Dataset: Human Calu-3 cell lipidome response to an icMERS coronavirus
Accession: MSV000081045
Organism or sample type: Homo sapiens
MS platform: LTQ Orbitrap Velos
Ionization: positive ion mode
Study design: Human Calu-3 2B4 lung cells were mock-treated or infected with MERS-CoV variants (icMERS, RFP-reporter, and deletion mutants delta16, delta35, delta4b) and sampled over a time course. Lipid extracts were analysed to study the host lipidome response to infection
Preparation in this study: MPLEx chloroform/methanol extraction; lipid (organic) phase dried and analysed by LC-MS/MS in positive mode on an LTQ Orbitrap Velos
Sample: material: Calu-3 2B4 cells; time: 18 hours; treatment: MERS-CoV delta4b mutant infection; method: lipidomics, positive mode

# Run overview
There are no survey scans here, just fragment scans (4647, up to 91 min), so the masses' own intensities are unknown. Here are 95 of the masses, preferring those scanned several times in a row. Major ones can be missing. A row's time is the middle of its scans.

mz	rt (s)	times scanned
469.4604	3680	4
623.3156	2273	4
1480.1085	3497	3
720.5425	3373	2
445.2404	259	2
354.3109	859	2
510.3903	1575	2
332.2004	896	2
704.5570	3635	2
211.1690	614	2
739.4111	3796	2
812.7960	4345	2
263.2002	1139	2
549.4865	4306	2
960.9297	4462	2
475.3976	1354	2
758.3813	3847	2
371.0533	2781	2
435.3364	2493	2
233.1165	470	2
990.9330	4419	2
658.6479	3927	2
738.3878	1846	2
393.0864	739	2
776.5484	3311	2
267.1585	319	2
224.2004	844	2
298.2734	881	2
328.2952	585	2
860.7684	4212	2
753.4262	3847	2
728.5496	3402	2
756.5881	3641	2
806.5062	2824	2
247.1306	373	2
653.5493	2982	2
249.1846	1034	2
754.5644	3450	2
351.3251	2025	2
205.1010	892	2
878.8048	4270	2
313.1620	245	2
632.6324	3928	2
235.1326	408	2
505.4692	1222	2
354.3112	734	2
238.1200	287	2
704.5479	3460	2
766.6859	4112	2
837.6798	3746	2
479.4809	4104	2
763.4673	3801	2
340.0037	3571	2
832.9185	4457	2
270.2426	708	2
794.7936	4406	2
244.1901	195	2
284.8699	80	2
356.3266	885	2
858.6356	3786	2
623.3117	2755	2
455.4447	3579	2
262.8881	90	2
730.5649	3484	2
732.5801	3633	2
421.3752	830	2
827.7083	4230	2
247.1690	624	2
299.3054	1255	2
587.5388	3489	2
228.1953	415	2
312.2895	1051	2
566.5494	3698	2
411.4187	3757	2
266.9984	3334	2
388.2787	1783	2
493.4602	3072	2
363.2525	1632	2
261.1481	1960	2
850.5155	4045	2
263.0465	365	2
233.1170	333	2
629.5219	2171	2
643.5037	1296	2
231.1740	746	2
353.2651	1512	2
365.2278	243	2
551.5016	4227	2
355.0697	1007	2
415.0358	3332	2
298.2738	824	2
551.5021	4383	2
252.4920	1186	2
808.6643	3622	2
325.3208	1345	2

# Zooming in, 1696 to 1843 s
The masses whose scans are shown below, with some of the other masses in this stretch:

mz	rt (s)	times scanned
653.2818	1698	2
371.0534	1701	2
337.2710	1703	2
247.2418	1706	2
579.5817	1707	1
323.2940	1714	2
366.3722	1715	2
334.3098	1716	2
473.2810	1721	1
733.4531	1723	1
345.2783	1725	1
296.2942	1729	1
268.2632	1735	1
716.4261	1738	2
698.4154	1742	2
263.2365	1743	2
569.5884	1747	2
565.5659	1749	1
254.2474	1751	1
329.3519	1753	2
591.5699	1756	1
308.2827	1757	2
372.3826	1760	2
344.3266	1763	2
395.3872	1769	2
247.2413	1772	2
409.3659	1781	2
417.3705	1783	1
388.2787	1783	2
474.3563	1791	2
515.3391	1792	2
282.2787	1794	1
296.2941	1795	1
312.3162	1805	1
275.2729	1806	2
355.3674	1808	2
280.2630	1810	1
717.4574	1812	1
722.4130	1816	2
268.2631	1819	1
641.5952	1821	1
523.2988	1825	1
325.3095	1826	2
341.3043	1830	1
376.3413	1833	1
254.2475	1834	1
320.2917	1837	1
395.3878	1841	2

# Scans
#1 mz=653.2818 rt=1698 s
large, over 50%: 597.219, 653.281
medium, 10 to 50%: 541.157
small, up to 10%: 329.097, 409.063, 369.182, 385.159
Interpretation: C36H40F3N2O6+ fits the precursor's mass; [M+H]+ of C36H39F3N2O6. Structure not assigned.
Peak assignments: 653.281 C36H40F3N2O6+ precursor; 597.219 C32H32F3N2O6+ (C4H8 lost); 541.157 C28H24F3N2O6+

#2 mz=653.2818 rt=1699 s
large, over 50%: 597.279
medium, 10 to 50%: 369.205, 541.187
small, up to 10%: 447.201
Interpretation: Ion C36H40F3N2O6+; neutral C36H39F3N2O6, RDBE 17; structure open.
Peak assignments: 597.279 C35H40F3O5+ (CN2O lost); 541.187 C33H26F3NO3+•

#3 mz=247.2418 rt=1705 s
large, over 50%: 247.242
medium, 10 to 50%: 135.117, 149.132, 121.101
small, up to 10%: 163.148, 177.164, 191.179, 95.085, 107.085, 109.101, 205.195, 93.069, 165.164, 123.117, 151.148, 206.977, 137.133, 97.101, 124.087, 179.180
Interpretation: The ion is C18H31+.
Peak assignments: 247.242 C18H31+ precursor; 205.195 C15H25+ (C3H6 lost); 191.179 C14H23+ (C4H8 lost); 179.180 C13H23+ (C5H8 lost); 177.164 C13H21+ (C5H10 lost); 165.164 C12H21+ (C6H10 lost); 163.148 C12H19+ (C6H12 lost); 151.148 C11H19+ (C7H12 lost); 149.132 C11H17+ (C7H14 lost); 137.133 C10H17+; 135.117 C10H15+; 123.117 C9H15+; 121.101 C9H13+; 109.101 C8H13+; 107.085 C8H11+; 97.101 C7H13+; 95.085 C7H11+; 93.069 C7H9+

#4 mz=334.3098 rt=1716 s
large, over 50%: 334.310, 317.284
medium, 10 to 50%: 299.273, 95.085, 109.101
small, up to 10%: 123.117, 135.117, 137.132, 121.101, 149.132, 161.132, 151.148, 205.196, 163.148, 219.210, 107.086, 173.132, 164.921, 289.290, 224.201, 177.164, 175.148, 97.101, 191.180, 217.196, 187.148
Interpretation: The ion is C22H40NO+.
Peak assignments: 334.310 C22H40NO+ precursor; 317.284 C22H37O+ (NH3 lost); 299.273 C22H35+ (H2O + NH3 lost); 289.290 C21H37+ (CH3NO lost); 224.201 C14H26NO+; 219.210 C16H27+; 217.196 C16H25+; 205.196 C15H25+; 191.180 C14H23+; 177.164 C13H21+; 175.148 C13H19+; 173.132 C13H17+; 163.148 C12H19+; 161.132 C12H17+; 151.148 C11H19+; 149.132 C11H17+; 137.132 C10H17+; 135.117 C10H15+; 123.117 C9H15+; 121.101 C9H13+; 109.101 C8H13+; 107.086 C8H11+; 97.101 C7H13+; 95.085 C7H11+

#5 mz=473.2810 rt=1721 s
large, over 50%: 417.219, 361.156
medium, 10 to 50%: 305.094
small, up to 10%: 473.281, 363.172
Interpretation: Ion C28H42O4P+, likely [M+H]+ of C28H41O4P; structure open. Likely class: Organic phosphoric acids and derivatives.
Peak assignments: 473.281 C28H42O4P+ precursor; 417.219 C24H34O4P+ (C4H8 lost); 363.172 C20H28O4P+; 361.156 C20H26O4P+; 305.094 C16H18O4P+
Chance of each structure for C28H41O4P [M+H]+: CC(C)(C)c1cc2c(c(C(C)(C)C)c1)OP(=O)(O)Oc1c-2cc(C(C)(C)C)cc1C(C)(C)C 0.49; CCCc1cc2c(c(C(C)(C)C)c1)OP(=O)(O)Oc1c(cc(CCC)cc1C(C)(C)C)CC2 0.03; not listed 0.48

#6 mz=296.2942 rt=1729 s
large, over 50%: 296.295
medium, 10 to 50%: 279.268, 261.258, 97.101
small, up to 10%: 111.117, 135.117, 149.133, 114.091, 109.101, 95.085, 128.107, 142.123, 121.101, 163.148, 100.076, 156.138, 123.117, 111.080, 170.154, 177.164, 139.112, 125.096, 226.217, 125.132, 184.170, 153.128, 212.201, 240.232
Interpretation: The ion is C19H38NO+.
Peak assignments: 296.295 C19H38NO+ precursor; 279.268 C19H35O+ (NH3 lost); 261.258 C19H33+ (H2O + NH3 lost); 240.232 C15H30NO+ (C4H8 lost); 226.217 C14H28NO+ (C5H10 lost); 212.201 C13H26NO+ (C6H12 lost); 184.170 C11H22NO+; 170.154 C10H20NO+; 156.138 C9H18NO+; 153.128 C10H17O+; 149.133 C11H17+; 142.123 C8H16NO+; 139.112 C9H15O+; 135.117 C10H15+; 128.107 C7H14NO+; 125.132 C9H17+; 125.096 C8H13O+; 123.117 C9H15+; 121.101 C9H13+; 114.091 C6H12NO+; 111.117 C8H15+; 111.080 C7H11O+; 109.101 C8H13+; 100.076 C5H10NO+; 97.101 C7H13+; 95.085 C7H11+

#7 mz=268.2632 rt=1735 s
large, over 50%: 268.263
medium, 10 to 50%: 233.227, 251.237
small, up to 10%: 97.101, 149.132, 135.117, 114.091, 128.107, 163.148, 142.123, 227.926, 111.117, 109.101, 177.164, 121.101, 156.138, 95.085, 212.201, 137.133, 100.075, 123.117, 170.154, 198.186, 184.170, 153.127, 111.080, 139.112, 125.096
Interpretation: The ion is C17H34NO+.
Peak assignments: 268.263 C17H34NO+ precursor; 251.237 C17H31O+ (NH3 lost); 233.227 C17H29+ (H2O + NH3 lost); 212.201 C13H26NO+ (C4H8 lost); 198.186 C12H24NO+ (C5H10 lost); 184.170 C11H22NO+ (C6H12 lost); 170.154 C10H20NO+ (C7H14 lost); 156.138 C9H18NO+; 153.127 C10H17O+; 142.123 C8H16NO+; 139.112 C9H15O+; 137.133 C10H17+; 135.117 C10H15+; 128.107 C7H14NO+; 125.096 C8H13O+; 123.117 C9H15+; 121.101 C9H13+; 114.091 C6H12NO+; 111.117 C8H15+; 111.080 C7H11O+; 109.101 C8H13+; 100.075 C5H10NO+; 97.101 C7H13+; 95.085 C7H11+

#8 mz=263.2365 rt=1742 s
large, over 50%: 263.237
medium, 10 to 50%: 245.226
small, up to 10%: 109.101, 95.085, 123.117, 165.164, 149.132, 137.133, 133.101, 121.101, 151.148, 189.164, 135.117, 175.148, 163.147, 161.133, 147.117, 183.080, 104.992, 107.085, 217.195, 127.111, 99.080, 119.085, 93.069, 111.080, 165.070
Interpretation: The ion is C18H31O+. Likely class: Fatty Acyls.
Peak assignments: 263.237 C18H31O+ precursor; 245.226 C18H29+ (H2O lost); 217.195 C16H25+ (C2H6O lost); 189.164 C14H21+ (C4H10O lost); 175.148 C13H19+ (C5H12O lost); 165.164 C12H21+ (C6H10O lost); 163.147 C12H19+; 161.133 C12H17+; 151.148 C11H19+; 149.132 C11H17+; 147.117 C11H15+; 137.133 C10H17+; 135.117 C10H15+; 133.101 C10H13+; 127.111 C8H15O+; 123.117 C9H15+; 121.101 C9H13+; 119.085 C9H11+; 111.080 C7H11O+; 109.101 C8H13+; 107.085 C8H11+; 99.080 C6H11O+; 95.085 C7H11+; 93.069 C7H9+

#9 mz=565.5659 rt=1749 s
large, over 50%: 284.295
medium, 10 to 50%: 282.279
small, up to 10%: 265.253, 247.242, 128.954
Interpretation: The ion is C36H73N2O2+.
Peak assignments: 284.295 C18H38NO+; 282.279 C18H36NO+; 265.253 C18H33O+; 247.242 C18H31+

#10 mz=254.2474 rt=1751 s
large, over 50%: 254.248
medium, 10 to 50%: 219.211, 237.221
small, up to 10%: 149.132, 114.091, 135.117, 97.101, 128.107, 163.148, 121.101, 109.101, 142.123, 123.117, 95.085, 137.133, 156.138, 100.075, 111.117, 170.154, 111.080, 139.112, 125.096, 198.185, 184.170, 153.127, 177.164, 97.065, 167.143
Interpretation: Ion C16H32NO+, likely [M+H]+ of C16H31NO; structure open. Likely class: Fatty Acyls.
Peak assignments: 254.248 C16H32NO+ precursor; 237.221 C16H29O+ (NH3 lost); 219.211 C16H27+ (H2O + NH3 lost); 198.185 C12H24NO+ (C4H8 lost); 184.170 C11H22NO+ (C5H10 lost); 177.164 C13H21+; 170.154 C10H20NO+ (C6H12 lost); 167.143 C11H19O+ (C5H13N lost); 156.138 C9H18NO+ (C7H14 lost); 153.127 C10H17O+; 142.123 C8H16NO+; 139.112 C9H15O+; 137.133 C10H17+; 135.117 C10H15+; 128.107 C7H14NO+; 125.096 C8H13O+; 123.117 C9H15+; 121.101 C9H13+; 114.091 C6H12NO+; 111.117 C8H15+; 111.080 C7H11O+; 109.101 C8H13+; 100.075 C5H10NO+; 97.101 C7H13+; 97.065 C6H9O+; 95.085 C7H11+

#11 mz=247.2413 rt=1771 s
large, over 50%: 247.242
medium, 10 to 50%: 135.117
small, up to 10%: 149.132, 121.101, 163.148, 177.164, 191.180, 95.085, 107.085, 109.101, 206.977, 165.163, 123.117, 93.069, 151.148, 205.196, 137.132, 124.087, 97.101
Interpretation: The ion is C18H31+.
Peak assignments: 247.242 C18H31+ precursor; 205.196 C15H25+ (C3H6 lost); 191.180 C14H23+ (C4H8 lost); 177.164 C13H21+ (C5H10 lost); 165.163 C12H21+ (C6H10 lost); 163.148 C12H19+ (C6H12 lost); 151.148 C11H19+ (C7H12 lost); 149.132 C11H17+ (C7H14 lost); 137.132 C10H17+; 135.117 C10H15+; 123.117 C9H15+; 121.101 C9H13+; 109.101 C8H13+; 107.085 C8H11+; 97.101 C7H13+; 95.085 C7H11+; 93.069 C7H9+

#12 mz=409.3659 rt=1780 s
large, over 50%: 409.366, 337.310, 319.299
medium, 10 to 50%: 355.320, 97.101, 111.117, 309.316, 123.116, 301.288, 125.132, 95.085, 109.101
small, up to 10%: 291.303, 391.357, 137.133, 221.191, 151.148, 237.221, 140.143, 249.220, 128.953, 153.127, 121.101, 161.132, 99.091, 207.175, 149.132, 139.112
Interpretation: The ion is C26H49O3+.
Peak assignments: 409.366 C26H49O3+ precursor; 391.357 C26H47O2+ (H2O lost); 355.320 C22H43O3+ (C4H6 lost); 337.310 C22H41O2+ (C4H8O lost); 319.299 C22H39O+ (C4H10O2 lost); 309.316 C21H41O+; 237.221 C16H29O+; 221.191 C15H25O+; 207.175 C14H23O+; 161.132 C12H17+; 153.127 C10H17O+; 151.148 C11H19+; 149.132 C11H17+; 139.112 C9H15O+; 137.133 C10H17+; 125.132 C9H17+; 123.116 C9H15+; 121.101 C9H13+; 111.117 C8H15+; 109.101 C8H13+; 97.101 C7H13+; 95.085 C7H11+

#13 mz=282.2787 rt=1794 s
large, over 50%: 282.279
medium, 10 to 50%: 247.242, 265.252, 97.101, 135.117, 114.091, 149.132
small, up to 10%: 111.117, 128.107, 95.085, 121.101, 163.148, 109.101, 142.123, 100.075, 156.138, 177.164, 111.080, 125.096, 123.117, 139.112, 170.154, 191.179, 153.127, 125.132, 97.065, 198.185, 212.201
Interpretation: [M+H]+ of FA 18:1 amide, C18H35NO; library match, given at the level the spectrum supports. Compound class: fatty acid amide.
Peak assignments: 282.279 C18H36NO+ precursor; 265.252 C18H33O+ (NH3 lost); 247.242 C18H31+ (H2O + NH3 lost); 212.201 C13H26NO+ (C5H10 lost); 198.185 C12H24NO+ (C6H12 lost); 170.154 C10H20NO+; 156.138 C9H18NO+; 153.127 C10H17O+; 149.132 C11H17+; 142.123 C8H16NO+; 139.112 C9H15O+; 135.117 C10H15+; 128.107 C7H14NO+; 125.132 C9H17+; 125.096 C8H13O+; 123.117 C9H15+; 121.101 C9H13+; 114.091 C6H12NO+; 111.117 C8H15+; 111.080 C7H11O+; 109.101 C8H13+; 100.075 C5H10NO+; 97.101 C7H13+; 97.065 C6H9O+; 95.085 C7H11+

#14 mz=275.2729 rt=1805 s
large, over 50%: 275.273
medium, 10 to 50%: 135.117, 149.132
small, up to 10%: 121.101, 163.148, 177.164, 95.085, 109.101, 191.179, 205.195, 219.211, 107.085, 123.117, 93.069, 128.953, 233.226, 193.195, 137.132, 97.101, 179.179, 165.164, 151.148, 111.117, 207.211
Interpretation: The ion is C20H35+. Likely class: Unsaturated hydrocarbons.
Peak assignments: 275.273 C20H35+ precursor; 233.226 C17H29+ (C3H6 lost); 219.211 C16H27+ (C4H8 lost); 207.211 C15H27+ (C5H8 lost); 205.195 C15H25+ (C5H10 lost); 193.195 C14H25+ (C6H10 lost); 191.179 C14H23+ (C6H12 lost); 179.179 C13H23+ (C7H12 lost); 177.164 C13H21+ (C7H14 lost); 165.164 C12H21+; 163.148 C12H19+; 151.148 C11H19+; 149.132 C11H17+; 137.132 C10H17+; 135.117 C10H15+; 123.117 C9H15+; 121.101 C9H13+; 111.117 C8H15+; 109.101 C8H13+; 107.085 C8H11+; 97.101 C7H13+; 95.085 C7H11+; 93.069 C7H9+

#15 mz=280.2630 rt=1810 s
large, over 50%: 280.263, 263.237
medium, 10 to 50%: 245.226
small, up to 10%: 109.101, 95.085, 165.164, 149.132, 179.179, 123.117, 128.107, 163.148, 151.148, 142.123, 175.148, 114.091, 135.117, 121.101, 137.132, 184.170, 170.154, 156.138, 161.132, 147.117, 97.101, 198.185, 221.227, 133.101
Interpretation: The ion is C18H34NO+. Likely class: Fatty Acyls.
Peak assignments: 280.263 C18H34NO+ precursor; 263.237 C18H31O+ (NH3 lost); 245.226 C18H29+ (H2O + NH3 lost); 221.227 C16H29+ (C2H5NO lost); 198.185 C12H24NO+ (C6H10 lost); 184.170 C11H22NO+ (C7H12 lost); 179.179 C13H23+; 170.154 C10H20NO+; 165.164 C12H21+; 163.148 C12H19+; 156.138 C9H18NO+; 151.148 C11H19+; 149.132 C11H17+; 147.117 C11H15+; 142.123 C8H16NO+; 137.132 C10H17+; 135.117 C10H15+; 133.101 C10H13+; 128.107 C7H14NO+; 123.117 C9H15+; 121.101 C9H13+; 114.091 C6H12NO+; 109.101 C8H13+; 97.101 C7H13+; 95.085 C7H11+

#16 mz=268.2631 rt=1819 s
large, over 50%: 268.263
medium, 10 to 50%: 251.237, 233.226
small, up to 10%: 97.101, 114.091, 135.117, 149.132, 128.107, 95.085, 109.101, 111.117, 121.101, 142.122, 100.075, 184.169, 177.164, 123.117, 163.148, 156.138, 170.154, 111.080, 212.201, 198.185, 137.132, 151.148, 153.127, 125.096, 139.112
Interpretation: The ion is C17H34NO+.
Peak assignments: 268.263 C17H34NO+ precursor; 251.237 C17H31O+ (NH3 lost); 233.226 C17H29+ (H2O + NH3 lost); 212.201 C13H26NO+ (C4H8 lost); 198.185 C12H24NO+ (C5H10 lost); 184.169 C11H22NO+ (C6H12 lost); 170.154 C10H20NO+ (C7H14 lost); 156.138 C9H18NO+; 153.127 C10H17O+; 151.148 C11H19+; 142.122 C8H16NO+; 139.112 C9H15O+; 137.132 C10H17+; 135.117 C10H15+; 128.107 C7H14NO+; 125.096 C8H13O+; 123.117 C9H15+; 121.101 C9H13+; 114.091 C6H12NO+; 111.117 C8H15+; 111.080 C7H11O+; 109.101 C8H13+; 100.075 C5H10NO+; 97.101 C7H13+; 95.085 C7H11+

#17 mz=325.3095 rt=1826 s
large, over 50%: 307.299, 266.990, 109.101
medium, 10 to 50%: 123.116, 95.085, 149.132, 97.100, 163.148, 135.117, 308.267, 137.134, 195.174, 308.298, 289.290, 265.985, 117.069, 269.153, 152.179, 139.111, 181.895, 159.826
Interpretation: The ion is C21H41O2+.
Peak assignments: 307.299 C21H39O+ (H2O lost); 289.290 C21H37+ (2 H2O lost); 195.174 C13H23O+; 163.148 C12H19+; 149.132 C11H17+; 139.111 C9H15O+; 135.117 C10H15+; 123.116 C9H15+; 109.101 C8H13+; 97.100 C7H13+; 95.085 C7H11+

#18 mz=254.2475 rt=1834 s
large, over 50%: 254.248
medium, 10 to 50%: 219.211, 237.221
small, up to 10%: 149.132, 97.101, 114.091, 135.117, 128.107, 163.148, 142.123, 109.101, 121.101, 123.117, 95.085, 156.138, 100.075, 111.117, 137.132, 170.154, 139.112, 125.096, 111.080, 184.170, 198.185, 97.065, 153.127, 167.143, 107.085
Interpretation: Ion C16H32NO+, likely [M+H]+ of C16H31NO; structure open. Likely class: Fatty Acyls.
Peak assignments: 254.248 C16H32NO+ precursor; 237.221 C16H29O+ (NH3 lost); 219.211 C16H27+ (H2O + NH3 lost); 198.185 C12H24NO+ (C4H8 lost); 184.170 C11H22NO+ (C5H10 lost); 170.154 C10H20NO+ (C6H12 lost); 167.143 C11H19O+ (C5H13N lost); 156.138 C9H18NO+ (C7H14 lost); 153.127 C10H17O+; 142.123 C8H16NO+; 139.112 C9H15O+; 137.132 C10H17+; 135.117 C10H15+; 128.107 C7H14NO+; 125.096 C8H13O+; 123.117 C9H15+; 121.101 C9H13+; 114.091 C6H12NO+; 111.117 C8H15+; 111.080 C7H11O+; 109.101 C8H13+; 107.085 C8H11+; 100.075 C5H10NO+; 97.101 C7H13+; 97.065 C6H9O+; 95.085 C7H11+

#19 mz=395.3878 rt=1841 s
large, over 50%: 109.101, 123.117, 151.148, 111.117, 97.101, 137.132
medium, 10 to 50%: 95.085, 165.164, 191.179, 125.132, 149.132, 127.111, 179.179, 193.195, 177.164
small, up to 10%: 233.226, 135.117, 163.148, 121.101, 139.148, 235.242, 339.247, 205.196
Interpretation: Ion C26H51O2+, likely [M+H]+ of C26H50O2; structure open.
Peak assignments: 235.242 C17H31+; 205.196 C15H25+; 193.195 C14H25+; 191.179 C14H23+; 179.179 C13H23+; 177.164 C13H21+; 165.164 C12H21+; 163.148 C12H19+; 151.148 C11H19+; 149.132 C11H17+; 139.148 C10H19+; 137.132 C10H17+; 135.117 C10H15+; 127.111 C8H15O+; 125.132 C9H17+; 123.117 C9H15+; 121.101 C9H13+; 111.117 C8H15+; 109.101 C8H13+; 97.101 C7H13+; 95.085 C7H11+

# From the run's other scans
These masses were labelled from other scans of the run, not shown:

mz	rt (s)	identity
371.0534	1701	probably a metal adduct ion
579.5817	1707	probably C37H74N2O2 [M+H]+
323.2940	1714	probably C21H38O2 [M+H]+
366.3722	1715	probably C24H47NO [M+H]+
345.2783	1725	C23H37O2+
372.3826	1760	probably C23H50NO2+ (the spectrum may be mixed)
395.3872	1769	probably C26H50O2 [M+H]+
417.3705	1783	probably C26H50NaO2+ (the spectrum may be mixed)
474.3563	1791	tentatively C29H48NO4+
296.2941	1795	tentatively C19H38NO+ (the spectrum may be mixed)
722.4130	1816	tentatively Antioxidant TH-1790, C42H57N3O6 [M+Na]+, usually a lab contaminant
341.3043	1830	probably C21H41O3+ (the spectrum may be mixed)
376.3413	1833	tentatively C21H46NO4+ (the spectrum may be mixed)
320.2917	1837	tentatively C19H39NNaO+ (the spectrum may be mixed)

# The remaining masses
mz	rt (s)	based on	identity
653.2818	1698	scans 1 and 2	probably C36H39F3N2O6 [M+H]+
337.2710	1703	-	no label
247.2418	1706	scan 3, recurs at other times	C18H31+ (perhaps background, or a peak's tail)
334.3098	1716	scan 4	C22H40NO+
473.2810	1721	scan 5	probably C28H41O4P [M+H]+
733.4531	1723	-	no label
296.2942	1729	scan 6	C19H38NO+
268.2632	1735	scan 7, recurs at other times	C17H34NO+ (perhaps background, or a peak's tail)
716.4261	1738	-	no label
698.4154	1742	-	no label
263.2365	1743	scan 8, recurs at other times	C18H31O+ (perhaps background, or a peak's tail)
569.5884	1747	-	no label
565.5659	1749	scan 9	C36H73N2O2+
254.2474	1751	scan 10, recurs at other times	probably C16H31NO [M+H]+ (perhaps background, or a peak's tail)
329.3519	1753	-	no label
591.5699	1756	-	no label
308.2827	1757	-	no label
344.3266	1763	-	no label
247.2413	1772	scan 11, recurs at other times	C18H31+ (perhaps background, or a peak's tail)
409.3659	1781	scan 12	C26H49O3+
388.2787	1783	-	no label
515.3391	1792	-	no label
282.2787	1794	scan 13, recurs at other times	putatively FA 18:1 amide, C18H35NO [M+H]+, usually a lab contaminant (perhaps background, or a peak's tail)
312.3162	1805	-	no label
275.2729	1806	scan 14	C20H35+
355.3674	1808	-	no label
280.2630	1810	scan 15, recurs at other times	C18H34NO+ (perhaps background, or a peak's tail)
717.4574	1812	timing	probably [M+NH4]+ of the molecule that gives 722.4130 (tentatively Antioxidant TH-1790), usually a lab contaminant
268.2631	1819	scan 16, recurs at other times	C17H34NO+ (perhaps background, or a peak's tail)
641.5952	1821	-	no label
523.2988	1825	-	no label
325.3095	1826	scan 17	C21H41O2+
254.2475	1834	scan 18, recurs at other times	probably C16H31NO [M+H]+ (perhaps background, or a peak's tail)
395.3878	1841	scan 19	probably C26H50O2 [M+H]+

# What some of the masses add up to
- At 1816 s, 2 masses probably come from one molecule, tentatively Antioxidant TH-1790 (C42H57N3O6), usually a lab contaminant: 722.4130 [M+Na]+ and 717.4574 [M+NH4]+.